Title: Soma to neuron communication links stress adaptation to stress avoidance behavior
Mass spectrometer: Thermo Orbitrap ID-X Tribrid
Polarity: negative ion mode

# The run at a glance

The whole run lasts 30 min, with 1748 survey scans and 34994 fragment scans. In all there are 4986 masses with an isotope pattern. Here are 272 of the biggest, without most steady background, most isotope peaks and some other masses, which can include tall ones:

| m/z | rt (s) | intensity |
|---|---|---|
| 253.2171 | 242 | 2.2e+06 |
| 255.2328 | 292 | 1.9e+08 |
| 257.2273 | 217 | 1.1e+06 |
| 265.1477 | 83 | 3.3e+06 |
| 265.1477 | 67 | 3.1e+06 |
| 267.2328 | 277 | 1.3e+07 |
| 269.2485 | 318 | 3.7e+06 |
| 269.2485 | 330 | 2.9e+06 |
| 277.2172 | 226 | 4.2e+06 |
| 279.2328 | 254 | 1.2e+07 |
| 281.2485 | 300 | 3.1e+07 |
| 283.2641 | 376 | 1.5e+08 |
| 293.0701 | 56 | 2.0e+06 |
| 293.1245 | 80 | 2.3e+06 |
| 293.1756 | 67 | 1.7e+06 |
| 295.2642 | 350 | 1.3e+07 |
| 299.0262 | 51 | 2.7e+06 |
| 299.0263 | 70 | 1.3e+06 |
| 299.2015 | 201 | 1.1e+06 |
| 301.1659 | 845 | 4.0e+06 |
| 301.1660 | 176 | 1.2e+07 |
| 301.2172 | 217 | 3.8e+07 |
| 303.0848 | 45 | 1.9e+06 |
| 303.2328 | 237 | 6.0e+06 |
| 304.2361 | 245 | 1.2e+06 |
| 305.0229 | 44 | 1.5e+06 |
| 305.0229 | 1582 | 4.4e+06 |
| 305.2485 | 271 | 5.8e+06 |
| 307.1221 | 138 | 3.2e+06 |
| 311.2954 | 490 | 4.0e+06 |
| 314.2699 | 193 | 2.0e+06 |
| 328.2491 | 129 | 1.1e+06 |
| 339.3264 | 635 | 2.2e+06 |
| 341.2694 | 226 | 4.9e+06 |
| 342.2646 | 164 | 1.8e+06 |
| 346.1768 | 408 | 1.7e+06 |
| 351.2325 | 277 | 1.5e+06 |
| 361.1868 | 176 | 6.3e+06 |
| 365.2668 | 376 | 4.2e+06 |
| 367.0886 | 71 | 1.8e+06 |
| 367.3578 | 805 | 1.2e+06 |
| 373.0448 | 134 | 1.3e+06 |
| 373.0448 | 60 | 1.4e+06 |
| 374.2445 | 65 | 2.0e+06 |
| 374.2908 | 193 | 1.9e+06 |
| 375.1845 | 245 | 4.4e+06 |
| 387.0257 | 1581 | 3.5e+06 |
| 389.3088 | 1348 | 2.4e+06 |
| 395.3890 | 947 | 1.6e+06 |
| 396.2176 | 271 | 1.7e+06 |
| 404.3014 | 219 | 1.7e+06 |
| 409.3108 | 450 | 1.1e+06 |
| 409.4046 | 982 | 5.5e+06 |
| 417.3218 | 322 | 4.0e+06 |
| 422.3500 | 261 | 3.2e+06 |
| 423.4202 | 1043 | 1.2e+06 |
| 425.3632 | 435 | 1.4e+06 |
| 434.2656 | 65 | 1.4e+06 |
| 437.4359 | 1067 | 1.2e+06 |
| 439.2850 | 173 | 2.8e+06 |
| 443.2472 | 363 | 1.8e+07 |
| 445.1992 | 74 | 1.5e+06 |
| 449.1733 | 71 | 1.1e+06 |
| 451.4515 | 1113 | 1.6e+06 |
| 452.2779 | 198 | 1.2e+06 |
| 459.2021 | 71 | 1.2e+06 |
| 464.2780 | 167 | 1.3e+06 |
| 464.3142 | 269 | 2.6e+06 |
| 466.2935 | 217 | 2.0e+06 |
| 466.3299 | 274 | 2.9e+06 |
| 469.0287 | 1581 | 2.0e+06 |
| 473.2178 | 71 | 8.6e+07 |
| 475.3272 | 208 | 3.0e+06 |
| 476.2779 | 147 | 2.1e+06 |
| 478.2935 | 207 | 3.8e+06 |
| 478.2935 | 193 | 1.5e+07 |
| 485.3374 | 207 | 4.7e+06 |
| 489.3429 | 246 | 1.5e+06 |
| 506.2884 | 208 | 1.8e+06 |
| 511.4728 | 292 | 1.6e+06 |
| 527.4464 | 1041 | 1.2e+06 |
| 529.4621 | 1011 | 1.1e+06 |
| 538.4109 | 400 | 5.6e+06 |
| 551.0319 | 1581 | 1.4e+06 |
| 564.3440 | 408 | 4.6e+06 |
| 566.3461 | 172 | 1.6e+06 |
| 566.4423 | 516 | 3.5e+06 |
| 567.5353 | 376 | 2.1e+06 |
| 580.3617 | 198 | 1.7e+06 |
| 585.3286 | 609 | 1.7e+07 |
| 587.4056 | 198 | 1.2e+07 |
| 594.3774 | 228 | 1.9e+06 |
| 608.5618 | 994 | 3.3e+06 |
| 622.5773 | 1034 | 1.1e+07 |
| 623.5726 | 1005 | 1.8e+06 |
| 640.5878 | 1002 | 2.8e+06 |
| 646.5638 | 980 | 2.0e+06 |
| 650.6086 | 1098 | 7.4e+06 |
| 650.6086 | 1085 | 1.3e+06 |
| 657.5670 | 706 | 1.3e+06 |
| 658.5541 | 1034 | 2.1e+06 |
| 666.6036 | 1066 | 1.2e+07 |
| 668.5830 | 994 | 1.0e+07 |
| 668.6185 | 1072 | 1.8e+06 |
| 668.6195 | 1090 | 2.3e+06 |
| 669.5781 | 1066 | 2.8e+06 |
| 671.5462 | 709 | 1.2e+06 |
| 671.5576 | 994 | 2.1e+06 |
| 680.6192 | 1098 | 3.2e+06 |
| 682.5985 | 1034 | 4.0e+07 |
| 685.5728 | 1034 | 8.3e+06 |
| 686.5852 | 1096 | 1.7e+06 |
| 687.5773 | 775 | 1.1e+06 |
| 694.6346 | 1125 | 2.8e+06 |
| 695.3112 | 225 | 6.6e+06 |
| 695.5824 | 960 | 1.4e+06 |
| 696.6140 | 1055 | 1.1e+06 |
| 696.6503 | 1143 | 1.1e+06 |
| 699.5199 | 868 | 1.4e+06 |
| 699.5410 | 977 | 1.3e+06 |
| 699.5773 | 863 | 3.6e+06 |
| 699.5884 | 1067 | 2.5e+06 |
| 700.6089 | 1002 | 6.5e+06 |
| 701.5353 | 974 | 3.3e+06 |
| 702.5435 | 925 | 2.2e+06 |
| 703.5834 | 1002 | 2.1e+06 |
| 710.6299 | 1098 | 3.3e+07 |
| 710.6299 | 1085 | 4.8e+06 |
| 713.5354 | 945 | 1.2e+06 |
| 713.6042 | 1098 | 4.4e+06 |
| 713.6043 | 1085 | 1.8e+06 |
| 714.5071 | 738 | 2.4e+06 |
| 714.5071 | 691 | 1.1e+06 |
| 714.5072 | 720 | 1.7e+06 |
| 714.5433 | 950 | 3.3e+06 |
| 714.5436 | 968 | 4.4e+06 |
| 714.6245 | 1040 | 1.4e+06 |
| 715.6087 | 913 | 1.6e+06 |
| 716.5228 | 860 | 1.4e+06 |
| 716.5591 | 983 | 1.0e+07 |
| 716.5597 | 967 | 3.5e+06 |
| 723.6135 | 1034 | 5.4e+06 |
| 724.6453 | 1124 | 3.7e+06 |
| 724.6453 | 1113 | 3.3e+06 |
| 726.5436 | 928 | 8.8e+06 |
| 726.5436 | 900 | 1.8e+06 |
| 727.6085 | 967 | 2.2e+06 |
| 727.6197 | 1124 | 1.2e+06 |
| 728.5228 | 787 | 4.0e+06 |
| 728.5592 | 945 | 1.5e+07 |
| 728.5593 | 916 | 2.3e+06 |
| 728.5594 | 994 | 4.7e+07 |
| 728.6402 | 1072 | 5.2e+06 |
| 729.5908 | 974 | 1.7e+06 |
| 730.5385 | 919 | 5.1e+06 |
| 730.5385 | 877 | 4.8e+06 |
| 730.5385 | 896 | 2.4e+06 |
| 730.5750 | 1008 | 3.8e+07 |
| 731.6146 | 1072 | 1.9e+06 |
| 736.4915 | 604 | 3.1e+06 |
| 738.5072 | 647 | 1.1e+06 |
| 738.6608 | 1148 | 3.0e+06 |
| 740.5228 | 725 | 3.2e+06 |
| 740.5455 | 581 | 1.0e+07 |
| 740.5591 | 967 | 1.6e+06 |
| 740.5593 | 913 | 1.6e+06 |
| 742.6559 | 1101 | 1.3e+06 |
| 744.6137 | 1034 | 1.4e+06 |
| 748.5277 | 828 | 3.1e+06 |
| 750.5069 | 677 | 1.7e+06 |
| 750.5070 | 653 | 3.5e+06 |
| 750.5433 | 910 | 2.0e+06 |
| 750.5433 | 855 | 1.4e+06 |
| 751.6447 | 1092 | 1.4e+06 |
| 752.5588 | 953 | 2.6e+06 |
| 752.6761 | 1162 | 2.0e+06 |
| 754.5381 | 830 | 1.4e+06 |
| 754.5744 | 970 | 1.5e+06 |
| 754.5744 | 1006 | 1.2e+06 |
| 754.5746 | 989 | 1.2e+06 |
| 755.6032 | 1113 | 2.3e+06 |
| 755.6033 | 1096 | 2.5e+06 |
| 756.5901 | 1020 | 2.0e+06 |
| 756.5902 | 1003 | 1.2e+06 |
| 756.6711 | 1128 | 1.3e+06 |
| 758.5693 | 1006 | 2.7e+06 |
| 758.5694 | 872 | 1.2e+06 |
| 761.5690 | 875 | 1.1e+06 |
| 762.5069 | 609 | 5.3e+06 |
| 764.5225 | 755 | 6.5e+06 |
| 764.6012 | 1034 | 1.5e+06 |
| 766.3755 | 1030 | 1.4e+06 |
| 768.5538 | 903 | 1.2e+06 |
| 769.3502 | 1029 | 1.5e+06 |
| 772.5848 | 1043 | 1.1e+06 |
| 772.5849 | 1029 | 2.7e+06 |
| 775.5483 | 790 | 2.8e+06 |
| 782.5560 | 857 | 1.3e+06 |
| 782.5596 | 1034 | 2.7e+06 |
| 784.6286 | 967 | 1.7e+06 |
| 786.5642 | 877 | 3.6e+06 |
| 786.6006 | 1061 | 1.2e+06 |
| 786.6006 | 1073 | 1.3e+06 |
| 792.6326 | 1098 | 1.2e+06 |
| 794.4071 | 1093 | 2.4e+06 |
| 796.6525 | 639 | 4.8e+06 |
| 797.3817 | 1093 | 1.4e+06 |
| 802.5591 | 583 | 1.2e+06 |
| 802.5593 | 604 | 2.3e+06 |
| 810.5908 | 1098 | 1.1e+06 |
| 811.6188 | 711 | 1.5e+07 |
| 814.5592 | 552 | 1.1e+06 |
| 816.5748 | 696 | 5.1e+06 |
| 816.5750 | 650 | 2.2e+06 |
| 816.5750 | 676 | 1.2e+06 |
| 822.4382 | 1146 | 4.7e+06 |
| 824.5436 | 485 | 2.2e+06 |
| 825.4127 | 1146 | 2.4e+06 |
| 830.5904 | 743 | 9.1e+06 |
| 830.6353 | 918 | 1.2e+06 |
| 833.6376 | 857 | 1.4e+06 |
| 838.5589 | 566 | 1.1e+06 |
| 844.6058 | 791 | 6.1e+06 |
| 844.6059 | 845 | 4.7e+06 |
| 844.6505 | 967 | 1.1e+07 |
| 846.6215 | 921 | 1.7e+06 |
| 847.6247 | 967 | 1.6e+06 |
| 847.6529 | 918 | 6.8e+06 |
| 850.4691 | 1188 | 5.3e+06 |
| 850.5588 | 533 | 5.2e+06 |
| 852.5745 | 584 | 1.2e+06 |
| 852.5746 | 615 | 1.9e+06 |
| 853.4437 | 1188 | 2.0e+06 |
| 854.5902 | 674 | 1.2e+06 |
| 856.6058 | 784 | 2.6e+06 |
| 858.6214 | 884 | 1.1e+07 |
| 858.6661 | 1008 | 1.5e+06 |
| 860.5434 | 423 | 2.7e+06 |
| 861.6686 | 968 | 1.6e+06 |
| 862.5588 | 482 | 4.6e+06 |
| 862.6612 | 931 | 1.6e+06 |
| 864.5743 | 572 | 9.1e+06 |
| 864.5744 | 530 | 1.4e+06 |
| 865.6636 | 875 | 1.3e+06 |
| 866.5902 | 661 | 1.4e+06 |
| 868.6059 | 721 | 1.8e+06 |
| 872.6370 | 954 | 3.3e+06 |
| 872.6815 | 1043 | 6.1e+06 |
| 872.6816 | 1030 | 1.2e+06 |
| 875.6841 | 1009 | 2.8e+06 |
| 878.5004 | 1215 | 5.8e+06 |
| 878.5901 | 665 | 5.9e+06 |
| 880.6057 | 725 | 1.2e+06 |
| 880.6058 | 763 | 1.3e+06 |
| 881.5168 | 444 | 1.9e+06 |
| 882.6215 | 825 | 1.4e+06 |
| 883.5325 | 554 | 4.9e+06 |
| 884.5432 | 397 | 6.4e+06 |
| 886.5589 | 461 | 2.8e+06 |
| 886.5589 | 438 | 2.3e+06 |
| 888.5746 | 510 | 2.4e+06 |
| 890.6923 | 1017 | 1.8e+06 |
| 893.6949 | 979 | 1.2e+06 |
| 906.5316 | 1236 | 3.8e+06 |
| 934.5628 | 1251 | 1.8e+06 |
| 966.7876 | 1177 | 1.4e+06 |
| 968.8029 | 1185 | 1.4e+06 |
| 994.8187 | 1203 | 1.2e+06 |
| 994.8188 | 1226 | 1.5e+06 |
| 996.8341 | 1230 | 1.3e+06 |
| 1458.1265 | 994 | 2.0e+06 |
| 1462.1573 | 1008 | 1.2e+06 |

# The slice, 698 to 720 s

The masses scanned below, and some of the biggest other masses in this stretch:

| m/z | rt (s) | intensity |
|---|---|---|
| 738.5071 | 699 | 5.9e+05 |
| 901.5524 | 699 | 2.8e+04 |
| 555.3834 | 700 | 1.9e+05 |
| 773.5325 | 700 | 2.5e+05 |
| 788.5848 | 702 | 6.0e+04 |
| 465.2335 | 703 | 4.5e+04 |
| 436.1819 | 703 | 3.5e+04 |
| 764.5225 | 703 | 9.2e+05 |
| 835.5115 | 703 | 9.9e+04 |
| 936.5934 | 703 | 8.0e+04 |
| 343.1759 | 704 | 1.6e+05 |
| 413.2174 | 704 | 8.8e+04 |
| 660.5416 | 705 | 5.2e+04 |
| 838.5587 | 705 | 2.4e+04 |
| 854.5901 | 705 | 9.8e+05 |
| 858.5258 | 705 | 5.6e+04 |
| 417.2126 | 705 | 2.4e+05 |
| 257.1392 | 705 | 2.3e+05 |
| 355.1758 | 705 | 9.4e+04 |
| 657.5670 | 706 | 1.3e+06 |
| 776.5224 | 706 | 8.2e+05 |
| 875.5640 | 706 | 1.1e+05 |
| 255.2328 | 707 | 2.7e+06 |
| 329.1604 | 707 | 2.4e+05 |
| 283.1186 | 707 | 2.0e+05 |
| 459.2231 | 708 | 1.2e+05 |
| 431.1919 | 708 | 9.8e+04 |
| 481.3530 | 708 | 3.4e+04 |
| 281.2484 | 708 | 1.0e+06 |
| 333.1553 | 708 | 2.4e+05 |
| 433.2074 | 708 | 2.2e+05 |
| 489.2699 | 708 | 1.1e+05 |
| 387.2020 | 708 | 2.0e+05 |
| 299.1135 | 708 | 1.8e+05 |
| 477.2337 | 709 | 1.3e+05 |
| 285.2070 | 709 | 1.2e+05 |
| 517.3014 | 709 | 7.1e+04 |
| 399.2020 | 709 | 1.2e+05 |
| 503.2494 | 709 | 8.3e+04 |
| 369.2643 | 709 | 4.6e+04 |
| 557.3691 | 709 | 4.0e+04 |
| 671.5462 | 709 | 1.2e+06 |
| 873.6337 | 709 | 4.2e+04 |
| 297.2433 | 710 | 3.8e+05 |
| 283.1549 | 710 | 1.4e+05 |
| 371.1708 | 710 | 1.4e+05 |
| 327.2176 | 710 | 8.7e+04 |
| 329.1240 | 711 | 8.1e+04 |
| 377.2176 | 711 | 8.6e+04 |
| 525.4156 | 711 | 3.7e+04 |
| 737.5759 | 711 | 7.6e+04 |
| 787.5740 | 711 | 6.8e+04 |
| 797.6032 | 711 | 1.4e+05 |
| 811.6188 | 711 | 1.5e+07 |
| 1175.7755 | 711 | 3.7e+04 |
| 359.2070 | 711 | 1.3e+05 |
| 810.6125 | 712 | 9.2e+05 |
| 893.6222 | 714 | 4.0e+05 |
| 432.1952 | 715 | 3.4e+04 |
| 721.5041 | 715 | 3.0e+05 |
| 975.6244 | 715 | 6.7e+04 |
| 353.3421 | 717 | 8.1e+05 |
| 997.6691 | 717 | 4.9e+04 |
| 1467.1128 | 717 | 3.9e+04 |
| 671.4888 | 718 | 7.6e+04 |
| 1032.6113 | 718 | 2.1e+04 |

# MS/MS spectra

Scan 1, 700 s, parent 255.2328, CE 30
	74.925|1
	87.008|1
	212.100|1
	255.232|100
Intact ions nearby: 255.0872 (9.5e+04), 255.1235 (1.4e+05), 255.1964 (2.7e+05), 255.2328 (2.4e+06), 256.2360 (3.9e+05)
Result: Best ion formula, uncertain: C16H31O2-. This scan alone may not settle the call.

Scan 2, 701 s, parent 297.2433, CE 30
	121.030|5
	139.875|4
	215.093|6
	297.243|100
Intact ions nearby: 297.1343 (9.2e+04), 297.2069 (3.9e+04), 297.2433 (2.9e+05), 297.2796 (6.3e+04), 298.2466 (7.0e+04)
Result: The ion is C18H33O3-. This scan alone may not settle the call.

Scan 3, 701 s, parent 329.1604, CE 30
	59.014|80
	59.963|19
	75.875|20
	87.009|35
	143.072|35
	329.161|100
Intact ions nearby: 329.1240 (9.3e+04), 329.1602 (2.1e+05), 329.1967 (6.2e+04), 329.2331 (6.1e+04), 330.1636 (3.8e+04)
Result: Best ion formula, uncertain: C16H25O7-. Confidence 0.81. The spectrum may be mixed.
Peak assignments:
  329.161 C16H25O7- (precursor)
  143.072 C7H11O3-
  87.009 C3H3O3-
  59.014 C2H3O2-

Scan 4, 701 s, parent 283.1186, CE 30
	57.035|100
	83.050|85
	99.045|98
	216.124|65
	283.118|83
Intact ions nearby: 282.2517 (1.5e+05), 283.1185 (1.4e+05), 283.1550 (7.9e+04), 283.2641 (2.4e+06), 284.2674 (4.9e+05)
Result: The ion is C14H19O6-. This scan alone may not settle the call. Confidence 0.93. The spectrum may be mixed.
Peak assignments:
  283.118 C14H19O6- (precursor)
  99.045 C5H7O2-
  83.050 C5H7O-
  57.035 C3H5O-

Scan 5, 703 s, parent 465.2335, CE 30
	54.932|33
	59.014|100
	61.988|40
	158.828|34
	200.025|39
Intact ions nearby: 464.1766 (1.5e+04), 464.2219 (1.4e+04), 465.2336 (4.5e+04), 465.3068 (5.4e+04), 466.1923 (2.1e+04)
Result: Best ion formula, uncertain: C21H37O11-. The spectrum may be mixed.

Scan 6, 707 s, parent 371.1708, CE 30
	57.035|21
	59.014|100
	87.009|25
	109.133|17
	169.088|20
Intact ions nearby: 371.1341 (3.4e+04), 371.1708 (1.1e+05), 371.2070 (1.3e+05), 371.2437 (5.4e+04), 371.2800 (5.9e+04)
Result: Best ion formula, uncertain: C18H27O8-. Confidence 0.90. The spectrum may be mixed.
Peak assignments:
  169.088 C9H13O3-
  87.009 C3H3O3-
  59.014 C2H3O2-
  57.035 C3H5O-

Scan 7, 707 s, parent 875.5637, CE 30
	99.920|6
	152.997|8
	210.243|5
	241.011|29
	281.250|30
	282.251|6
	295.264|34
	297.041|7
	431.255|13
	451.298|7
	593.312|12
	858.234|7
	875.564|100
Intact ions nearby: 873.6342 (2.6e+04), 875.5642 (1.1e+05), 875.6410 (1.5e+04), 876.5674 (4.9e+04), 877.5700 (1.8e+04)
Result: phosphatidylinositol; PI 18:1_19:1; C46H85O13P; [M-H]-.
Peak assignments:
  875.564 C46H84O13P- (precursor)
  451.298 C26H44O4P-
  297.041 C16H9O6-
  295.264 C19H35O2-
  241.011 C6H10O8P-
  152.997 C3H6O5P-

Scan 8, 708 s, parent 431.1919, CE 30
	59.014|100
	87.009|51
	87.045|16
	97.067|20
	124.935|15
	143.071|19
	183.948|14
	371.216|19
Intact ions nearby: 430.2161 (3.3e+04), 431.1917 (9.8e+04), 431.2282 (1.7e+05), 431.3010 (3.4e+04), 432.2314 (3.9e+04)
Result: Best ion formula, uncertain: C20H31O10-. Confidence 0.83. The spectrum may be mixed.
Peak assignments:
  143.071 C7H11O3-
  97.067 C6H9O-
  87.045 C4H7O2-
  87.009 C3H3O3-
  59.014 C2H3O2-

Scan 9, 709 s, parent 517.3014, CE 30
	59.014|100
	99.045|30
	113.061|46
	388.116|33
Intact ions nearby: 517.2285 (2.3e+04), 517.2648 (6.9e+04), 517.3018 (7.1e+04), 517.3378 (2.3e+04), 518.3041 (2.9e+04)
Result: Best ion formula, uncertain: C26H45O10-. This scan alone may not settle the call. Confidence 0.77. The spectrum may be mixed.
Peak assignments:
  113.061 C6H9O2-
  99.045 C5H7O2-
  59.014 C2H3O2-

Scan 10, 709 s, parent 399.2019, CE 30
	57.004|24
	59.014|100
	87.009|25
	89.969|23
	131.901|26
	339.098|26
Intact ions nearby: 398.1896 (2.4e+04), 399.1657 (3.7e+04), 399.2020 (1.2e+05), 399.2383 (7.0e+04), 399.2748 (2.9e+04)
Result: Best ion formula, uncertain: C20H31O8-. Confidence 0.66. The spectrum may be mixed.
Peak assignments:
  87.009 C3H3O3-
  59.014 C2H3O2-

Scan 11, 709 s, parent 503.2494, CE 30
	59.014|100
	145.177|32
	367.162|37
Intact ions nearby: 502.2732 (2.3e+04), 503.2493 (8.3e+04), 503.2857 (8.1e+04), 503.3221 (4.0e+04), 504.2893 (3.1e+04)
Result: Best ion formula, uncertain: C24H39O11-. This ion alone may not settle the call. Confidence 0.77. The spectrum may be mixed.
Peak assignments:
  59.014 C2H3O2-

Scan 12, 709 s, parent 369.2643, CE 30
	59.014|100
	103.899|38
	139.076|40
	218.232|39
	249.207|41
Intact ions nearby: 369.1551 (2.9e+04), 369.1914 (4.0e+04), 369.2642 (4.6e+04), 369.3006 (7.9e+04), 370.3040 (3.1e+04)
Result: The ion is C21H37O5-. Confidence 0.93.
Peak assignments:
  249.207 C13H29O4-
  139.076 C8H11O2-
  59.014 C2H3O2-

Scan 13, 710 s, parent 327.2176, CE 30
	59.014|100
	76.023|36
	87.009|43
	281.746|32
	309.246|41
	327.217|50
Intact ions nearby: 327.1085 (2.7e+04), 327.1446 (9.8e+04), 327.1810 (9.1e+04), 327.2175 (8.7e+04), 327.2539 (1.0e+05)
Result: Best ion formula, uncertain: C18H31O5-. Confidence 0.72. The spectrum may be mixed.
Peak assignments:
  327.217 C18H31O5- (precursor)
  87.009 C3H3O3-
  59.014 C2H3O2-

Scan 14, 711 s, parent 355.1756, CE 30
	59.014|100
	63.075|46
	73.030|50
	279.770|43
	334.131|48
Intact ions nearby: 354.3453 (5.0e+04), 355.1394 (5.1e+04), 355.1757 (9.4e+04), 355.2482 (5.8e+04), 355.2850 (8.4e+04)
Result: Best ion formula, uncertain: C18H27O7-. Confidence 0.72. The spectrum may be mixed.
Peak assignments:
  73.030 C3H5O2-
  59.014 C2H3O2-

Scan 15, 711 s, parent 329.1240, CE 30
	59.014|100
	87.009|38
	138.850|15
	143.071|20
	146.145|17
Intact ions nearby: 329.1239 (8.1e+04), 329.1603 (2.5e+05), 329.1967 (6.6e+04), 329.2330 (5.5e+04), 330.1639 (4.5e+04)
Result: The ion is C15H21O8-. This scan alone may not settle the call. Confidence 0.96. The spectrum may be mixed.
Peak assignments:
  143.071 C7H11O3-
  87.009 C3H3O3-
  59.014 C2H3O2-

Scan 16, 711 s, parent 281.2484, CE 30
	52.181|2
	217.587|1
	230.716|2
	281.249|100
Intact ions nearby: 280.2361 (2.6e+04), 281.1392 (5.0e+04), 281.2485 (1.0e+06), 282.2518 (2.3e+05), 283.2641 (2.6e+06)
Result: The ion is C18H33O2-. This scan alone may not settle the call.

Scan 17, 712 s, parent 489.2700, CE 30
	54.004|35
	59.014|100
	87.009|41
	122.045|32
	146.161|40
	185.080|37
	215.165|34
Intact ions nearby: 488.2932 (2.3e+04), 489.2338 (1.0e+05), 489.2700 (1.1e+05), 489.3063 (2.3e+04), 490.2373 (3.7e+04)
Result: The ion is C24H41O10-. This scan alone may not settle the call. Confidence 0.93. The spectrum may be mixed.
Peak assignments:
  215.165 C12H23O3-
  87.009 C3H3O3-
  59.014 C2H3O2-

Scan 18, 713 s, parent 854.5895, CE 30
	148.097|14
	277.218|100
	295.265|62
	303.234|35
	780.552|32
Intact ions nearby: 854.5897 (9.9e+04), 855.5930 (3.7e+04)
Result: PC 18:3_19:1, C45H82NO8P, [M+CH3COO]-; phosphatidylcholine by its class-specific fragments.
Peak assignments:
  303.234 C20H31O2-
  295.265 C19H35O2-
  277.218 C18H29O2-

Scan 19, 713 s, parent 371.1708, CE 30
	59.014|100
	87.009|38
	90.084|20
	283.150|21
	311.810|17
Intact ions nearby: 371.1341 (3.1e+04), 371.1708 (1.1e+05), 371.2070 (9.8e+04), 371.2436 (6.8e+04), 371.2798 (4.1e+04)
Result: The ion is C18H27O8-. Confidence 0.91.
Peak assignments:
  87.009 C3H3O3-
  59.014 C2H3O2-

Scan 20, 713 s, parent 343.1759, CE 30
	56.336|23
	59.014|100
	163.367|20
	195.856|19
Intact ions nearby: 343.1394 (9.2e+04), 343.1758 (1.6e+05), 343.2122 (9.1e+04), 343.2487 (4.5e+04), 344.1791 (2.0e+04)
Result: The ion is C17H27O7-. This scan alone may not settle the call. Confidence 0.97. The spectrum may be mixed.
Peak assignments:
  59.014 C2H3O2-

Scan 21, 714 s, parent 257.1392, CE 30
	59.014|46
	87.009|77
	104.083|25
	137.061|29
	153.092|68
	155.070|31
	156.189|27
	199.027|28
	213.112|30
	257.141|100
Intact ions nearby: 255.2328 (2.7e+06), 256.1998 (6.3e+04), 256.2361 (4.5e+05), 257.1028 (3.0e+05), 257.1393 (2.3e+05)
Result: The ion is C13H21O5-. Confidence 0.98.
Peak assignments:
  257.141 C13H21O5- (precursor)
  213.112 C11H17O4-
  155.070 C8H11O3-
  153.092 C9H13O2-
  137.061 C8H9O2-
  87.009 C3H3O3-
  59.014 C2H3O2-

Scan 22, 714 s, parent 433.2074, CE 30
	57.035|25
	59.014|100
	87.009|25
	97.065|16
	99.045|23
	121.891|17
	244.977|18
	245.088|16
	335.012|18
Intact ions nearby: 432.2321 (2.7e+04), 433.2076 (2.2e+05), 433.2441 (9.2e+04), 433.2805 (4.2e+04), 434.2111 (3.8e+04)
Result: Best ion formula, uncertain: C20H33O10-. This scan alone may not settle the call. Confidence 0.83.
Peak assignments:
  245.088 C7H17O9-
  99.045 C5H7O2-
  97.065 C6H9O-
  87.009 C3H3O3-
  59.014 C2H3O2-
  57.035 C3H5O-

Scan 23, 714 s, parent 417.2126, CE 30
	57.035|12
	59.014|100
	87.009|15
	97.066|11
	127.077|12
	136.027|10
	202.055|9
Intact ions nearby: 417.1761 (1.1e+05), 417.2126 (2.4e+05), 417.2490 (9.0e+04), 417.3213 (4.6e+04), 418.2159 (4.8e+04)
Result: The ion is C20H33O9-. Confidence 0.97.
Peak assignments:
  127.077 C7H11O2-
  97.066 C6H9O-
  87.009 C3H3O3-
  59.014 C2H3O2-
  57.035 C3H5O-

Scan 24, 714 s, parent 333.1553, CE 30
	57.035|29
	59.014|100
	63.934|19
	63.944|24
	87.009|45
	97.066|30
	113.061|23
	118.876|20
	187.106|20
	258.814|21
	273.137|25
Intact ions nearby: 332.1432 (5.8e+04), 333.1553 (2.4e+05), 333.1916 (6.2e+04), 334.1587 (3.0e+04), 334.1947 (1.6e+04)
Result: The ion is C15H25O8-. Confidence 0.93.
Peak assignments:
  113.061 C6H9O2-
  97.066 C6H9O-
  87.009 C3H3O3-
  59.014 C2H3O2-
  57.035 C3H5O-

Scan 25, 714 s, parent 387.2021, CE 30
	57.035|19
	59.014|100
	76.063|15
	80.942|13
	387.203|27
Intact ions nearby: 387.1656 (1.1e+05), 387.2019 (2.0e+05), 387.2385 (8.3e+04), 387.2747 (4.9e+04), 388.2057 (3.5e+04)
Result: Best ion formula, uncertain: C19H31O8-. Confidence 0.89. The spectrum may be mixed.
Peak assignments:
  387.203 C19H31O8- (precursor)
  59.014 C2H3O2-
  57.035 C3H5O-

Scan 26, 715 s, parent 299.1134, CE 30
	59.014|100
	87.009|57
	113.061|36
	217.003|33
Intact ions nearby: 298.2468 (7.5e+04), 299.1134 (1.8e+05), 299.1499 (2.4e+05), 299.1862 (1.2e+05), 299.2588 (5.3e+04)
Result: The ion is C14H19O7-. Confidence 0.90.
Peak assignments:
  113.061 C6H9O2-
  87.009 C3H3O3-
  59.014 C2H3O2-

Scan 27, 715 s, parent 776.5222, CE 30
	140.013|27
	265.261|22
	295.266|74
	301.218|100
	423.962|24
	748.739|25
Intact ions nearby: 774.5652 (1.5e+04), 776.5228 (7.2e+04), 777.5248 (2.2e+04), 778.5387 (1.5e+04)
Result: [M-H]- of PE 19:1_20:5, C44H76NO8P (rule-based lipid annotation).
Peak assignments:
  301.218 C20H29O2-
  140.013 C2H7NO4P-

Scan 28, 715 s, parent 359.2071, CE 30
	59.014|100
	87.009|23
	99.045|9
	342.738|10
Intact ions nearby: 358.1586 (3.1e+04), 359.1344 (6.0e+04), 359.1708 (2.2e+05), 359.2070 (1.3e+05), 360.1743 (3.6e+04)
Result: The ion is C18H31O7-. Confidence 0.96.
Peak assignments:
  99.045 C5H7O2-
  87.009 C3H3O3-
  59.014 C2H3O2-

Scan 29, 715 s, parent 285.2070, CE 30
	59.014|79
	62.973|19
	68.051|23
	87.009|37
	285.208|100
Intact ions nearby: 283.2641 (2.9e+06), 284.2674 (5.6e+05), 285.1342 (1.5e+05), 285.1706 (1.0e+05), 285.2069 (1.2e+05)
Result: The ion is C16H29O4-. Confidence 0.95.
Peak assignments:
  285.208 C16H29O4- (precursor)
  87.009 C3H3O3-
  59.014 C2H3O2-

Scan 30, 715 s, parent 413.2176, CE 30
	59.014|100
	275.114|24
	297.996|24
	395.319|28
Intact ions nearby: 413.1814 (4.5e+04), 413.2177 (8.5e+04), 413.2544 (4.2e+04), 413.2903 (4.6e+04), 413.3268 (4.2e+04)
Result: Best ion formula, uncertain: C21H33O8-. Confidence 0.78. The spectrum may be mixed.
Peak assignments:
  275.114 C12H19O7-
  59.014 C2H3O2-

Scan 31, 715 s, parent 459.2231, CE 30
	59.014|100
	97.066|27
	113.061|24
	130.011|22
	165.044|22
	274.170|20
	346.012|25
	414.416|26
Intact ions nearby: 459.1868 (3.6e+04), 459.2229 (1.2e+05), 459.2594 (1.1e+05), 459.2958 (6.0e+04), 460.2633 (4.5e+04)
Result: The ion is C22H35O10-. This scan alone may not settle the call. Confidence 0.91. The spectrum may be mixed.
Peak assignments:
  113.061 C6H9O2-
  97.066 C6H9O-
  59.014 C2H3O2-

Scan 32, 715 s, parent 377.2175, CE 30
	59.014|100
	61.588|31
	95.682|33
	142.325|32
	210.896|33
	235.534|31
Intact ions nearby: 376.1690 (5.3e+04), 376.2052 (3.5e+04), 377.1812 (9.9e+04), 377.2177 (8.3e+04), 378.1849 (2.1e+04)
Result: Best ion formula, uncertain: C18H33O8-. This scan alone may not settle the call. Much of the strong signal is not assigned to this ion. The spectrum may be mixed.

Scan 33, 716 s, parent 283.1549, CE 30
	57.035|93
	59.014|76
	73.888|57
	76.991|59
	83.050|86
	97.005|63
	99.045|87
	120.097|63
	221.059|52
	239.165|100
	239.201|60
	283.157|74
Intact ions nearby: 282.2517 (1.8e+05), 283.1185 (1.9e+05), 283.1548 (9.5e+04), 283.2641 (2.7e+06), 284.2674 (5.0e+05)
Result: The ion is C15H23O5-. Confidence 1.00.
Peak assignments:
  283.157 C15H23O5- (precursor)
  239.165 C14H23O3-
  99.045 C5H7O2-
  83.050 C5H7O-
  59.014 C2H3O2-
  57.035 C3H5O-

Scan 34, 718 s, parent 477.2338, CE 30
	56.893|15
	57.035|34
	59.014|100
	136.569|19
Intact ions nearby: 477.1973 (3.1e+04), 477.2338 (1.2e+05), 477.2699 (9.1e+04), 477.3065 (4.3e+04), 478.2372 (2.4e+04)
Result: Best ion formula, uncertain: C22H37O11-. Confidence 0.83. The spectrum may be mixed.
Peak assignments:
  59.014 C2H3O2-
  57.035 C3H5O-

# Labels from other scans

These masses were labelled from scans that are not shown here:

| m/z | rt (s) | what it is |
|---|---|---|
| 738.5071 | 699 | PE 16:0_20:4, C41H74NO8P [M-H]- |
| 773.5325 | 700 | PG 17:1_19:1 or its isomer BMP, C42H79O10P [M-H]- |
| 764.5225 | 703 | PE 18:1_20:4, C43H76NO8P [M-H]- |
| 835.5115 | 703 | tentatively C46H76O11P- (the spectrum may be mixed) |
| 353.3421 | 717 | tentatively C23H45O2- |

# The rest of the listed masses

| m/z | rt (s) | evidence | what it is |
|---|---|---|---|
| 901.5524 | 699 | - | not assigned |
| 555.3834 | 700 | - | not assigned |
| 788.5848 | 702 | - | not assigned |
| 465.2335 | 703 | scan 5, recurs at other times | tentatively C21H37O11- (the spectrum may be mixed) (perhaps background, or a peak's tail) |
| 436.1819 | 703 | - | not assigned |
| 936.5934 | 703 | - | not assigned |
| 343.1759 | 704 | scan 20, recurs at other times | probably C17H27O7- (the spectrum may be mixed) (perhaps background, or a peak's tail) |
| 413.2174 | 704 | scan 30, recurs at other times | tentatively C21H33O8- (the spectrum may be mixed) (perhaps background, or a peak's tail) |
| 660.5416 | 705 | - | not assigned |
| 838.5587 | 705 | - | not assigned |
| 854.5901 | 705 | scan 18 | PC 18:3_19:1, C45H82NO8P [M+CH3COO]- |
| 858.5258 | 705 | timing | probably [M-H+CH3COONa]- of the molecule that gives 776.5224 (PE 19:1_20:5) |
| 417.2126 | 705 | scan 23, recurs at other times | C20H33O9- (perhaps background, or a peak's tail) |
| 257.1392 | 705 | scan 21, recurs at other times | C13H21O5- (perhaps background, or a peak's tail) |
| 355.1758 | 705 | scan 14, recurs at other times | tentatively C18H27O7- (the spectrum may be mixed) (perhaps background, or a peak's tail) |
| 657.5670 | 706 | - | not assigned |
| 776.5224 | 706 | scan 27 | PE 19:1_20:5, C44H76NO8P [M-H]- |
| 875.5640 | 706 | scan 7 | PI 18:1_19:1, C46H85O13P [M-H]- |
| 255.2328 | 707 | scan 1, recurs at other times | tentatively C16H31O2- (perhaps background, or a peak's tail) |
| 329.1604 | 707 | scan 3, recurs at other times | tentatively C16H25O7- (the spectrum may be mixed) (perhaps background, or a peak's tail) |
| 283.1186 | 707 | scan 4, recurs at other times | probably C14H19O6- (the spectrum may be mixed) (perhaps background, or a peak's tail) |
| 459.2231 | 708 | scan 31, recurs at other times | probably C22H35O10- (the spectrum may be mixed) (perhaps background, or a peak's tail) |
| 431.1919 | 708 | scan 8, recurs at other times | tentatively C20H31O10- (the spectrum may be mixed) (perhaps background, or a peak's tail) |
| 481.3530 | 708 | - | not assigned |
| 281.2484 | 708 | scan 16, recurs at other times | probably C18H33O2- (perhaps background, or a peak's tail) |
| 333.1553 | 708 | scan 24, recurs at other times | C15H25O8- (perhaps background, or a peak's tail) |
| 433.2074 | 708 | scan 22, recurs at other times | tentatively C20H33O10- (perhaps background, or a peak's tail) |
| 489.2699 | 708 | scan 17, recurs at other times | probably C24H41O10- (the spectrum may be mixed) (perhaps background, or a peak's tail) |
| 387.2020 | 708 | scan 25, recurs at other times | tentatively C19H31O8- (the spectrum may be mixed) (perhaps background, or a peak's tail) |
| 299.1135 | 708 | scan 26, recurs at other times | C14H19O7- (perhaps background, or a peak's tail) |
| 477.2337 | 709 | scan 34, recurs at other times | tentatively C22H37O11- (the spectrum may be mixed) (perhaps background, or a peak's tail) |
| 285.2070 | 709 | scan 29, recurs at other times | C16H29O4- (perhaps background, or a peak's tail) |
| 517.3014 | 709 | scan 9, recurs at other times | tentatively C26H45O10- (the spectrum may be mixed) (perhaps background, or a peak's tail) |
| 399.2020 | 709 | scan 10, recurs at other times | tentatively C20H31O8- (the spectrum may be mixed) (perhaps background, or a peak's tail) |
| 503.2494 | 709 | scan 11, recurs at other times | tentatively C24H39O11- (the spectrum may be mixed) (perhaps background, or a peak's tail) |
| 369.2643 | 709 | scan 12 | C21H37O5- |
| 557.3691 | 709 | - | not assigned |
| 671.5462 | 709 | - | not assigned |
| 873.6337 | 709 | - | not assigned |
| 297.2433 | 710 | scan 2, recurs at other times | probably C18H33O3- (perhaps background, or a peak's tail) |
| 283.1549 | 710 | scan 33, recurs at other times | C15H23O5- (perhaps background, or a peak's tail) |
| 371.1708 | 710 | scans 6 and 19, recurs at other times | tentatively C18H27O8- (the spectrum may be mixed) (perhaps background, or a peak's tail) |
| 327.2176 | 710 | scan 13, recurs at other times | tentatively C18H31O5- (the spectrum may be mixed) (perhaps background, or a peak's tail) |
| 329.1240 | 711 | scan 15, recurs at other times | probably C15H21O8- (the spectrum may be mixed) (perhaps background, or a peak's tail) |
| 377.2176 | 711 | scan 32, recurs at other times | tentatively C18H33O8- (the spectrum may be mixed) (perhaps background, or a peak's tail) |
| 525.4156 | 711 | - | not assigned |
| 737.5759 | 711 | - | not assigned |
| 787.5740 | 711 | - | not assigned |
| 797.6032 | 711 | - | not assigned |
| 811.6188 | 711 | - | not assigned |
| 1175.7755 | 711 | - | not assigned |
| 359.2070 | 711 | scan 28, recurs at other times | C18H31O7- (perhaps background, or a peak's tail) |
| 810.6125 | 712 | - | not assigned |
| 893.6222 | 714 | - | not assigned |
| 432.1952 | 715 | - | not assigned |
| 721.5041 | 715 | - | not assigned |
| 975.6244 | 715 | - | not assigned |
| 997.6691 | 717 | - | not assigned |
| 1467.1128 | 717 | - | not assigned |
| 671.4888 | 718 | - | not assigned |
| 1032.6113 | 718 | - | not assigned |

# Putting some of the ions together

- At 706 s, 2 masses probably come from one molecule, PE 19:1_20:5 (C44H76NO8P): 776.5224 [M-H]- and 858.5258 [M-H+CH3COONa]-.